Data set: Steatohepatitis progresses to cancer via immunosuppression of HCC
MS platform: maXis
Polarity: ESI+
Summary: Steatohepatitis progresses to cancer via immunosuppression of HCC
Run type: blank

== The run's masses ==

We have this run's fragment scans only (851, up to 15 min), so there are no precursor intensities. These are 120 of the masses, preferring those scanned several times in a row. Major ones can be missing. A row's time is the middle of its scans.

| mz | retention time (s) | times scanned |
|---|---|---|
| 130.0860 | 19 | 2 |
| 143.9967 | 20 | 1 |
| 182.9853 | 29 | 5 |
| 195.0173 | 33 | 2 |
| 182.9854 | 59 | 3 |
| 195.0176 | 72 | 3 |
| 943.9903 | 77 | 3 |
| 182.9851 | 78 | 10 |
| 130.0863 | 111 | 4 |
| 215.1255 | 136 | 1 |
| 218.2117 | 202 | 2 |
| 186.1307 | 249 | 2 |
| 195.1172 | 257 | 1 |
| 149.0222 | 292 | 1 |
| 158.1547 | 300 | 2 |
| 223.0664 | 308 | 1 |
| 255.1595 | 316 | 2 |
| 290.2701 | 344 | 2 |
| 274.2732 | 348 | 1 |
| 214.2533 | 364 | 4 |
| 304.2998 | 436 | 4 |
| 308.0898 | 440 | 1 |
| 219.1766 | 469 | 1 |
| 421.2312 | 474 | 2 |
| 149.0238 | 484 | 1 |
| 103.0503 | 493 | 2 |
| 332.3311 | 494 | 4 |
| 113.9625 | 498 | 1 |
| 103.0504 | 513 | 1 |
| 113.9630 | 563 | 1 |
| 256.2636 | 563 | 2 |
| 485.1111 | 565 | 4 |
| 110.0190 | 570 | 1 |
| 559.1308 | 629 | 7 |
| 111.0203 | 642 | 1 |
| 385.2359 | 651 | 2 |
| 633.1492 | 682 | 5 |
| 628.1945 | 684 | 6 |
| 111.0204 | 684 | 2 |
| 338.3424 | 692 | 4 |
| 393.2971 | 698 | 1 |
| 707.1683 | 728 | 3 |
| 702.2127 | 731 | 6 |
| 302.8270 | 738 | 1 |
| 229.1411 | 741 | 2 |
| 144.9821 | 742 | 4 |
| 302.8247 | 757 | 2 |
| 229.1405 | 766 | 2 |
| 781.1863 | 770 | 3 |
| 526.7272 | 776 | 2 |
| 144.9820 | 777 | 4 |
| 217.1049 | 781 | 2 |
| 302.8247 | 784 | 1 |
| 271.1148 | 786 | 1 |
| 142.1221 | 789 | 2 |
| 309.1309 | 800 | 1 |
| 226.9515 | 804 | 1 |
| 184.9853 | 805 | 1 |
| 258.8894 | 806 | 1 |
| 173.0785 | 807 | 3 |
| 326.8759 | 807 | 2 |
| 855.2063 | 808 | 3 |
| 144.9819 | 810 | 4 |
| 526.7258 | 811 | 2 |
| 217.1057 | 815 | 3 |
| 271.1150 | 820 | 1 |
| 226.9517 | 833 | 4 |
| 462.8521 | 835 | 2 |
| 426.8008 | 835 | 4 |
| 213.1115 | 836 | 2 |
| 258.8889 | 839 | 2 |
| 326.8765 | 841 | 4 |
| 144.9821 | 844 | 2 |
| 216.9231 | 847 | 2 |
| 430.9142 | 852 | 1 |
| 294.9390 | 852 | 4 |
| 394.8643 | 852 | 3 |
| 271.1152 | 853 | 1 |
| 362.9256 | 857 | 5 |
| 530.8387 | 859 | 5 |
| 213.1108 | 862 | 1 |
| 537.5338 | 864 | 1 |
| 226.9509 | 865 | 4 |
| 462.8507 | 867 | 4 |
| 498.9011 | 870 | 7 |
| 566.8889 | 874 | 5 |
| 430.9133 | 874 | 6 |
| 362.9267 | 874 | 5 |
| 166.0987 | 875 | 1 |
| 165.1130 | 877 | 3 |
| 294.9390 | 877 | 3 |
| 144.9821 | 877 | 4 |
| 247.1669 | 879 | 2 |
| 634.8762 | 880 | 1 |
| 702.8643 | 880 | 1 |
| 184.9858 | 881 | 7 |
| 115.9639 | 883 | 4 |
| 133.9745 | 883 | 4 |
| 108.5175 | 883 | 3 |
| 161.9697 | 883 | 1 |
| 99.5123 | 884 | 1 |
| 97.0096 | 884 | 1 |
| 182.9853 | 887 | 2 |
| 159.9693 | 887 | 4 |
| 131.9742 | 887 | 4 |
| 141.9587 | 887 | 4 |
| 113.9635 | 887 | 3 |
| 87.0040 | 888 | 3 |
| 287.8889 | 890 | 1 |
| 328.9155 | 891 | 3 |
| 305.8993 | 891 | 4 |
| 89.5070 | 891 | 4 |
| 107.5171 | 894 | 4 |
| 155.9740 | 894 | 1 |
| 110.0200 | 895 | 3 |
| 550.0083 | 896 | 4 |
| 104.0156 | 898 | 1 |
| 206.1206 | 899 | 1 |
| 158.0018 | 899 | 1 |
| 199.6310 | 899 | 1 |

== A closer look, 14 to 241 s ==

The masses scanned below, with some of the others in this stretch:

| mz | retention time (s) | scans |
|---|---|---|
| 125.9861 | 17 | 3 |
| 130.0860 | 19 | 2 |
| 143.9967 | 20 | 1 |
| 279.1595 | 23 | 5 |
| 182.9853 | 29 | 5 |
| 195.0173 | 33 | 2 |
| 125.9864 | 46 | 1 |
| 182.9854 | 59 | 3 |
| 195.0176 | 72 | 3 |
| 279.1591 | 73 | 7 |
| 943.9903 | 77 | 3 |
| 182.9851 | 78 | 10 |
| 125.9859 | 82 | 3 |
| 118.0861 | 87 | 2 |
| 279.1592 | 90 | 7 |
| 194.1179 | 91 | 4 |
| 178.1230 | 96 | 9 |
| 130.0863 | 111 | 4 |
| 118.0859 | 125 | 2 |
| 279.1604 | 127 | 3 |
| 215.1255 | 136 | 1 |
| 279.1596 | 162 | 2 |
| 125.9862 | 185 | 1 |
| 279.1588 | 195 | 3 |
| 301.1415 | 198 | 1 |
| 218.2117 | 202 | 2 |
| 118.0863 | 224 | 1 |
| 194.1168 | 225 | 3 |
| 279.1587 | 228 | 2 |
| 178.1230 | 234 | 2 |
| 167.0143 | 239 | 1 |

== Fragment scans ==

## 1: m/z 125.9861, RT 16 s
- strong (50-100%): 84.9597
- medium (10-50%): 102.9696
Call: Reads as calcium adduct ion (CaC3H4NO2+). A better scan would help confirm this. Confidence 0.85.

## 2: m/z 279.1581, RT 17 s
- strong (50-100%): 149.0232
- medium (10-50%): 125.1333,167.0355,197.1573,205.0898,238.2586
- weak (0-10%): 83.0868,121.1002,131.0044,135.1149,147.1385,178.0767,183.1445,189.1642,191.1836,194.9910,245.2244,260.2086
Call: C16H23O4+; most likely C16H22O4 as [M+H]+. No structure assigned. Confidence 0.90.
Assigned peaks:
- 83.0868 C6H11+ (loss of C10H12O4)
- 121.1002 C9H13+ (loss of C7H10O4)
- 125.1333 C9H17+ (loss of C7H6O4)
- 147.1385 C8H19O2+ (loss of C8H4O2)
- 149.0232 C8H5O3+ (loss of C8H18O)
- 167.0355 C8H7O4+ (loss of C8H16)
- 189.1642 C14H21+ (loss of C2H2O4)
Candidates for C16H22O4 [M+H]+, with the chance of each:
- Dibutyl phthalate, CCCCOC(=O)c1ccccc1C(=O)OCCCC: 19%
- Diisobutyl phthalate, CC(C)COC(=O)c1ccccc1C(=O)OCC(C)C: 4%
- something else: 77%

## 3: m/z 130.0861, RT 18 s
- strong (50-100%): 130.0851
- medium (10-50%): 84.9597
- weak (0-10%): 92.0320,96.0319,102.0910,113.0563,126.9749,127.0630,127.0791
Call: Best ion formula, uncertain: C6H12NO2+.

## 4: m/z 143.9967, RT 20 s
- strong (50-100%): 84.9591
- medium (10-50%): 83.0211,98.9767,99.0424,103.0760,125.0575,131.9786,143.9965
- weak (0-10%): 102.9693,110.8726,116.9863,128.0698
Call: Reads as inorganic or metal-containing ion. A better scan would help confirm this. Confidence 0.71.

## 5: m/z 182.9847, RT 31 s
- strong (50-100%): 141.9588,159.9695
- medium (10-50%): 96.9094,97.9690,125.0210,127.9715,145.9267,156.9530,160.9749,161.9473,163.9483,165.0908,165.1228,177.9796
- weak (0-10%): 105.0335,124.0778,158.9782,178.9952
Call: Reads as inorganic or metal-containing ion. A better scan would help confirm this. Confidence 0.78.

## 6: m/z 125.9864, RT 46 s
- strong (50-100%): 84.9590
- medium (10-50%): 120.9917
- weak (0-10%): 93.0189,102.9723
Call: Reads as calcium adduct ion (CaC3H4NO2+). A better scan would help confirm this. Confidence 0.83.

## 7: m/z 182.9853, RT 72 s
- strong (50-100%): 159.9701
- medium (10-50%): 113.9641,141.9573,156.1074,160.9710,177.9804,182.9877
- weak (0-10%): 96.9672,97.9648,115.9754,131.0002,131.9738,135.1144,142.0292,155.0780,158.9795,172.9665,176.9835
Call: Reads as inorganic or metal-containing ion. Confidence 0.80.

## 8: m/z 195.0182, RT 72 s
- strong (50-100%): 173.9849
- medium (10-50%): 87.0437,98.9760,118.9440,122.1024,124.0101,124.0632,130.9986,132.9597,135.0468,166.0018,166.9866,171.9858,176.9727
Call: Reads as inorganic or metal-containing ion. A better scan would help confirm this. Confidence 0.77.

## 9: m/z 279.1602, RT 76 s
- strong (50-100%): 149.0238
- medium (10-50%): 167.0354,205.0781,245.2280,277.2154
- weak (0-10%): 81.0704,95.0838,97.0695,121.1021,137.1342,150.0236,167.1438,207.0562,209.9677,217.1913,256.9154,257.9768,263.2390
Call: C16H23O4+; most likely C16H22O4 as [M+H]+. No structure assigned. Confidence 0.91. Likely class: Benzene and substituted derivatives.
Assigned peaks:
- 81.0704 C6H9+ (loss of C10H14O4)
- 95.0838 C7H11+ (loss of C9H12O4)
- 121.1021 C9H13+ (loss of C7H10O4)
- 149.0238 C8H5O3+ (loss of C8H18O)
- 167.0354 C8H7O4+ (loss of C8H16)
- 167.1438 C11H19O+ (loss of C5H4O3)
Candidates for C16H22O4 [M+H]+, with the chance of each:
- Dibutyl phthalate, CCCCOC(=O)c1ccccc1C(=O)OCCCC: 11%
- Diisobutyl phthalate, CC(C)COC(=O)c1ccccc1C(=O)OCC(C)C: 3%
- something else: 86%

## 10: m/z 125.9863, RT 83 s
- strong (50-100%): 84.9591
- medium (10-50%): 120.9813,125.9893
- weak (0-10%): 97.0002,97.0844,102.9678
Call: Best ion formula, uncertain: C3H6Cl2N+. A better scan would help confirm this. Confidence 0.83.
Assigned peaks:
- 84.9591 CH3Cl2+ (loss of C2H3N)

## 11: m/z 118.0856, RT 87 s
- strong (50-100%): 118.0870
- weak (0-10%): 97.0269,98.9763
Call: Ion formula C5H12NO2+; adduct and structure open. A better scan would help confirm this.

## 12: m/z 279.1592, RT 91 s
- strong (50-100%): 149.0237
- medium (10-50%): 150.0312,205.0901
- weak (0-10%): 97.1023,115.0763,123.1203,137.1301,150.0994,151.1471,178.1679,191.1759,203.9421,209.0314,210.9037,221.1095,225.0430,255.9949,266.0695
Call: [M+H]+ of C16H22O4; a weak lead is Dibutyl phthalate, CCCCOC(=O)c1ccccc1C(=O)OCCCC or something close to it. Confidence 0.52.
Assigned peaks:
- 97.1023 C7H13+ (loss of C9H10O4)
- 115.0763 C6H11O2+ (loss of C10H12O2)
- 149.0237 C8H5O3+ (loss of C8H18O)
- 151.1471 C11H19+ (loss of C5H4O4)
Candidates for C16H22O4 [M+H]+, with the chance of each:
- Dibutyl phthalate, CCCCOC(=O)c1ccccc1C(=O)OCCCC: 24%
- Butyl isobutyl phthalate, CCCCOC(=O)c1ccccc1C(=O)OCC(C)C: 9%
- something else: 67%

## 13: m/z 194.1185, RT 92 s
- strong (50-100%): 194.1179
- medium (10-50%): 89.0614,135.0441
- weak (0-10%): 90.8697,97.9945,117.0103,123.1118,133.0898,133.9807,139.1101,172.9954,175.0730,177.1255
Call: Best ion formula, uncertain: C11H16NO2+. A better scan would help confirm this.

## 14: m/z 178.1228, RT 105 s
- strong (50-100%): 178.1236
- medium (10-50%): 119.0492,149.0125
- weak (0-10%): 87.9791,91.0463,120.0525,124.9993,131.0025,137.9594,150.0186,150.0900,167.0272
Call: Best ion formula, uncertain: C11H16NO+. A better scan would help confirm this.

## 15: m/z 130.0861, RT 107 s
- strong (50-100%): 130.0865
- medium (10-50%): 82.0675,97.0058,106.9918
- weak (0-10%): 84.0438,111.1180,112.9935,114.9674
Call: Best ion formula, uncertain: C6H12NO2+.

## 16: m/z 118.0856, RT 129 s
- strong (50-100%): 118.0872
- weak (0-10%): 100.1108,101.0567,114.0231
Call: Best ion formula, uncertain: C5H12NO2+.

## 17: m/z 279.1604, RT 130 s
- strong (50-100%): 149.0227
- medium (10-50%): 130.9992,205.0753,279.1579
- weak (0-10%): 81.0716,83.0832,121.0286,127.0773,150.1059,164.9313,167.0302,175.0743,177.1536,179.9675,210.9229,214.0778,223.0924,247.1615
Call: C16H23O4+; most likely C16H22O4 as [M+H]+. No structure assigned. Confidence 0.82.
Assigned peaks:
- 121.0286 C7H5O2+ (loss of C9H18O2)
- 149.0227 C8H5O3+ (loss of C8H18O)
- 175.0743 C11H11O2+ (loss of C5H12O2)
- 279.1579 precursor

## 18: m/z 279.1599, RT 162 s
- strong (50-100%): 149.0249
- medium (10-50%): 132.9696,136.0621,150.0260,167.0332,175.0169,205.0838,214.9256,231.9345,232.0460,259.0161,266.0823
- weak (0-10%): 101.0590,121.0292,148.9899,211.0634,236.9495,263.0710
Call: C16H23O4+; most likely C16H22O4 as [M+H]+. No structure assigned. Confidence 0.90.
Assigned peaks:
- 101.0590 C5H9O2+ (loss of C11H14O2)
- 121.0292 C7H5O2+ (loss of C9H18O2)
- 149.0249 C8H5O3+ (loss of C8H18O)
- 167.0332 C8H7O4+ (loss of C8H16)
- 205.0838 C12H13O3+ (loss of C4H10O)
Candidates for C16H22O4 [M+H]+, with the chance of each:
- Dibutyl phthalate, CCCCOC(=O)c1ccccc1C(=O)OCCCC: 11%
- Diisobutyl phthalate, CC(C)COC(=O)c1ccccc1C(=O)OCC(C)C: 7%
- something else: 82%

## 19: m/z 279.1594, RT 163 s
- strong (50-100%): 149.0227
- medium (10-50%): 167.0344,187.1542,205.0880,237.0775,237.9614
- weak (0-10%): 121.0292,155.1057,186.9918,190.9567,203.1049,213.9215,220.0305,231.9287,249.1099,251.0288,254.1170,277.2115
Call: C16H23O4+; most likely C16H22O4 as [M+H]+. No structure assigned. Confidence 0.88.
Assigned peaks:
- 121.0292 C7H5O2+ (loss of C9H18O2)
- 149.0227 C8H5O3+ (loss of C8H18O)
- 155.1057 C9H15O2+ (loss of C7H8O2)
- 167.0344 C8H7O4+ (loss of C8H16)
- 203.1049 C13H15O2+ (loss of C3H8O2)
- 249.1099 C14H17O4+ (loss of C2H6)
Candidates for C16H22O4 [M+H]+, with the chance of each:
- Dibutyl phthalate, CCCCOC(=O)c1ccccc1C(=O)OCCCC: 16%
- Diisobutyl phthalate, CC(C)COC(=O)c1ccccc1C(=O)OCC(C)C: 5%
- Octyl hydrogen phthalate, CCCCCCCCOC(=O)c1ccccc1C(=O)O: 4%
- something else: 75%

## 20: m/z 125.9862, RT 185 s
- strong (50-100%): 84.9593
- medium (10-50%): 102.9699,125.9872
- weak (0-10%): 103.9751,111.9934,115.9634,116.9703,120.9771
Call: Reads as calcium adduct ion (CaC3H4NO2+). Confidence 0.65.

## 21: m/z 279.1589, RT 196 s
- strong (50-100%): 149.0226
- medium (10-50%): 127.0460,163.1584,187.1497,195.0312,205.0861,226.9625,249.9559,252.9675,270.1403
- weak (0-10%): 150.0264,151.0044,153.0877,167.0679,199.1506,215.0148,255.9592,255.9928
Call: [M+H]+ of C16H22O4; a weak lead is Dibutyl phthalate, CCCCOC(=O)c1ccccc1C(=O)OCCCC or something close to it. Confidence 0.61.
Assigned peaks:
- 149.0226 C8H5O3+ (loss of C8H18O)
- 187.1497 C14H19+ (loss of C2H4O4)
- 205.0861 C12H13O3+ (loss of C4H10O)
Candidates for C16H22O4 [M+H]+, with the chance of each:
- Dibutyl phthalate, CCCCOC(=O)c1ccccc1C(=O)OCCCC: 30%
- Dibutyl terephthalate, CCCCOC(=O)c1ccc(C(=O)OCCCC)cc1: 4%
- Diisobutyl phthalate, CC(C)COC(=O)c1ccccc1C(=O)OCC(C)C: 3%
- something else: 63%

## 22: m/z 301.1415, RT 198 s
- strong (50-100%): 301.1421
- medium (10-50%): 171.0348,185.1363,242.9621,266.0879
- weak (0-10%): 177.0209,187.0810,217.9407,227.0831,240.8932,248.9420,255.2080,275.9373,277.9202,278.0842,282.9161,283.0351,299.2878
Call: Ion formula C16H22NaO4+; adduct and structure open. This ion alone may not settle the call.

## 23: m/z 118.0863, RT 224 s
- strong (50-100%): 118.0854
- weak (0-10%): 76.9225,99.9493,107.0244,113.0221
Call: Best ion formula, uncertain: C5H12NO2+.

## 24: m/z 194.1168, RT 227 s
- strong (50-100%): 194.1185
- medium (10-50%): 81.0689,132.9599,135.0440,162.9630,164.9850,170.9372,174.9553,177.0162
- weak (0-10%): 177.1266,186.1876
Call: Best ion formula, uncertain: C11H16NO2+. A better scan would help confirm this.

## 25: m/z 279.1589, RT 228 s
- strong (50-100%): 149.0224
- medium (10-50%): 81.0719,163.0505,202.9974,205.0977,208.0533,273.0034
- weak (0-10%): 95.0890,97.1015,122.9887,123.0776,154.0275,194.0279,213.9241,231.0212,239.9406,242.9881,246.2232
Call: C16H23O4+; most likely C16H22O4 as [M+H]+. No structure assigned. Confidence 0.81. Likely class: Benzene and substituted derivatives.
Assigned peaks:
- 97.1015 C7H13+ (loss of C9H10O4)
- 149.0224 C8H5O3+ (loss of C8H18O)
Candidates for C16H22O4 [M+H]+, with the chance of each:
- Dibutyl phthalate, CCCCOC(=O)c1ccccc1C(=O)OCCCC: 15%
- something else: 85%

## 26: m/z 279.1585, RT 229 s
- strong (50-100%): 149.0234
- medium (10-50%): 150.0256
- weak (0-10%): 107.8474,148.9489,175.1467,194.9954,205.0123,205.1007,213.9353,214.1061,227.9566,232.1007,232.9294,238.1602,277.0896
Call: C16H23O4+; most likely C16H22O4 as [M+H]+. No structure assigned. Confidence 0.91.
Assigned peaks:
- 149.0234 C8H5O3+ (loss of C8H18O)
- 175.1467 C13H19+ (loss of C3H4O4)
Candidates for C16H22O4 [M+H]+, with the chance of each:
- Dibutyl phthalate, CCCCOC(=O)c1ccccc1C(=O)OCCCC: 12%
- Diisobutyl phthalate, CC(C)COC(=O)c1ccccc1C(=O)OCC(C)C: 5%
- Octyl hydrogen phthalate, CCCCCCCCOC(=O)c1ccccc1C(=O)O: 3%
- something else: 80%

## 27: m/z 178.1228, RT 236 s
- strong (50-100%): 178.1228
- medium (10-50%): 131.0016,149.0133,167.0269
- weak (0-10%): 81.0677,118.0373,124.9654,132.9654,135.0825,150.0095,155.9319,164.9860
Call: Best ion formula, uncertain: C11H16NO+. A better scan would help confirm this.

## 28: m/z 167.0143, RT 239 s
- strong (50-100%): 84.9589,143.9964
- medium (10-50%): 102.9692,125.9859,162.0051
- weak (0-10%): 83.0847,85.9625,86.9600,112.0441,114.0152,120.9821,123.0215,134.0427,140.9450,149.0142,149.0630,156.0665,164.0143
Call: Reads as manganese adduct ion (MnC6H10NO+). Confidence 0.63.

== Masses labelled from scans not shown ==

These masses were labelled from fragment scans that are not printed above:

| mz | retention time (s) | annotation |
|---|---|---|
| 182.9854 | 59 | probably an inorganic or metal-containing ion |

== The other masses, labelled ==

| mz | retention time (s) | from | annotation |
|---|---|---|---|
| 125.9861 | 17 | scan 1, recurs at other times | probably a calcium adduct ion (perhaps background, or a peak's tail) |
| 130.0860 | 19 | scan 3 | tentatively C6H12NO2+ |
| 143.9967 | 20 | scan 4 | probably an inorganic or metal-containing ion |
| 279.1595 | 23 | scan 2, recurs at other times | probably C16H22O4 [M+H]+ (perhaps background, or a peak's tail) |
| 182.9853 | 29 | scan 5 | probably an inorganic or metal-containing ion |
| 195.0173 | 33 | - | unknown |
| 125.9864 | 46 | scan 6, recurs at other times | probably a calcium adduct ion (perhaps background, or a peak's tail) |
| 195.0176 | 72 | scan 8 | probably an inorganic or metal-containing ion |
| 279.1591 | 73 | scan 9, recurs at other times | probably C16H22O4 [M+H]+ (perhaps background, or a peak's tail) |
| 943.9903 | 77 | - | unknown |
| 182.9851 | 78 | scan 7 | probably an inorganic or metal-containing ion |
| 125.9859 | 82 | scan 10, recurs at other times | tentatively C3H6Cl2N+ (perhaps background, or a peak's tail) |
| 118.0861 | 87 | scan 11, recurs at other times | probably C5H12NO2+ (perhaps background, or a peak's tail) |
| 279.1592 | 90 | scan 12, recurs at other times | tentatively Dibutyl phthalate or an isomer, C16H22O4 [M+H]+, usually a lab contaminant (perhaps background, or a peak's tail) |
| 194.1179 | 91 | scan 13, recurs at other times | tentatively C11H16NO2+ (perhaps background, or a peak's tail) |
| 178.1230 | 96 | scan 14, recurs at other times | tentatively C11H16NO+ (perhaps background, or a peak's tail) |
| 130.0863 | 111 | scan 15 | tentatively C6H12NO2+ |
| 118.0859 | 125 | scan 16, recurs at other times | tentatively C5H12NO2+ (perhaps background, or a peak's tail) |
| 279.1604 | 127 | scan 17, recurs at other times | probably C16H22O4 [M+H]+ (perhaps background, or a peak's tail) |
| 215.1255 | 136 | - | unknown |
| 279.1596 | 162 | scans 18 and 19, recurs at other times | probably C16H22O4 [M+H]+ (perhaps background, or a peak's tail) |
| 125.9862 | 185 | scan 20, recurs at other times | probably a calcium adduct ion (perhaps background, or a peak's tail) |
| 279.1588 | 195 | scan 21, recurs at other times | tentatively Dibutyl phthalate or an isomer, C16H22O4 [M+H]+, usually a lab contaminant (perhaps background, or a peak's tail) |
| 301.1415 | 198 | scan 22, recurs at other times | probably C16H22NaO4+ (perhaps background, or a peak's tail) |
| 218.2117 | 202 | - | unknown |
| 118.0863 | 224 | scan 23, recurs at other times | tentatively C5H12NO2+ (perhaps background, or a peak's tail) |
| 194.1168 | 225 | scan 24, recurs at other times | tentatively C11H16NO2+ (perhaps background, or a peak's tail) |
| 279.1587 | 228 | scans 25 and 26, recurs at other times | probably C16H22O4 [M+H]+ (perhaps background, or a peak's tail) |
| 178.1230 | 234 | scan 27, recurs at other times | tentatively C11H16NO+ (perhaps background, or a peak's tail) |
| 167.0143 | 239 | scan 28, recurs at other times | probably a manganese adduct ion (perhaps background, or a peak's tail) |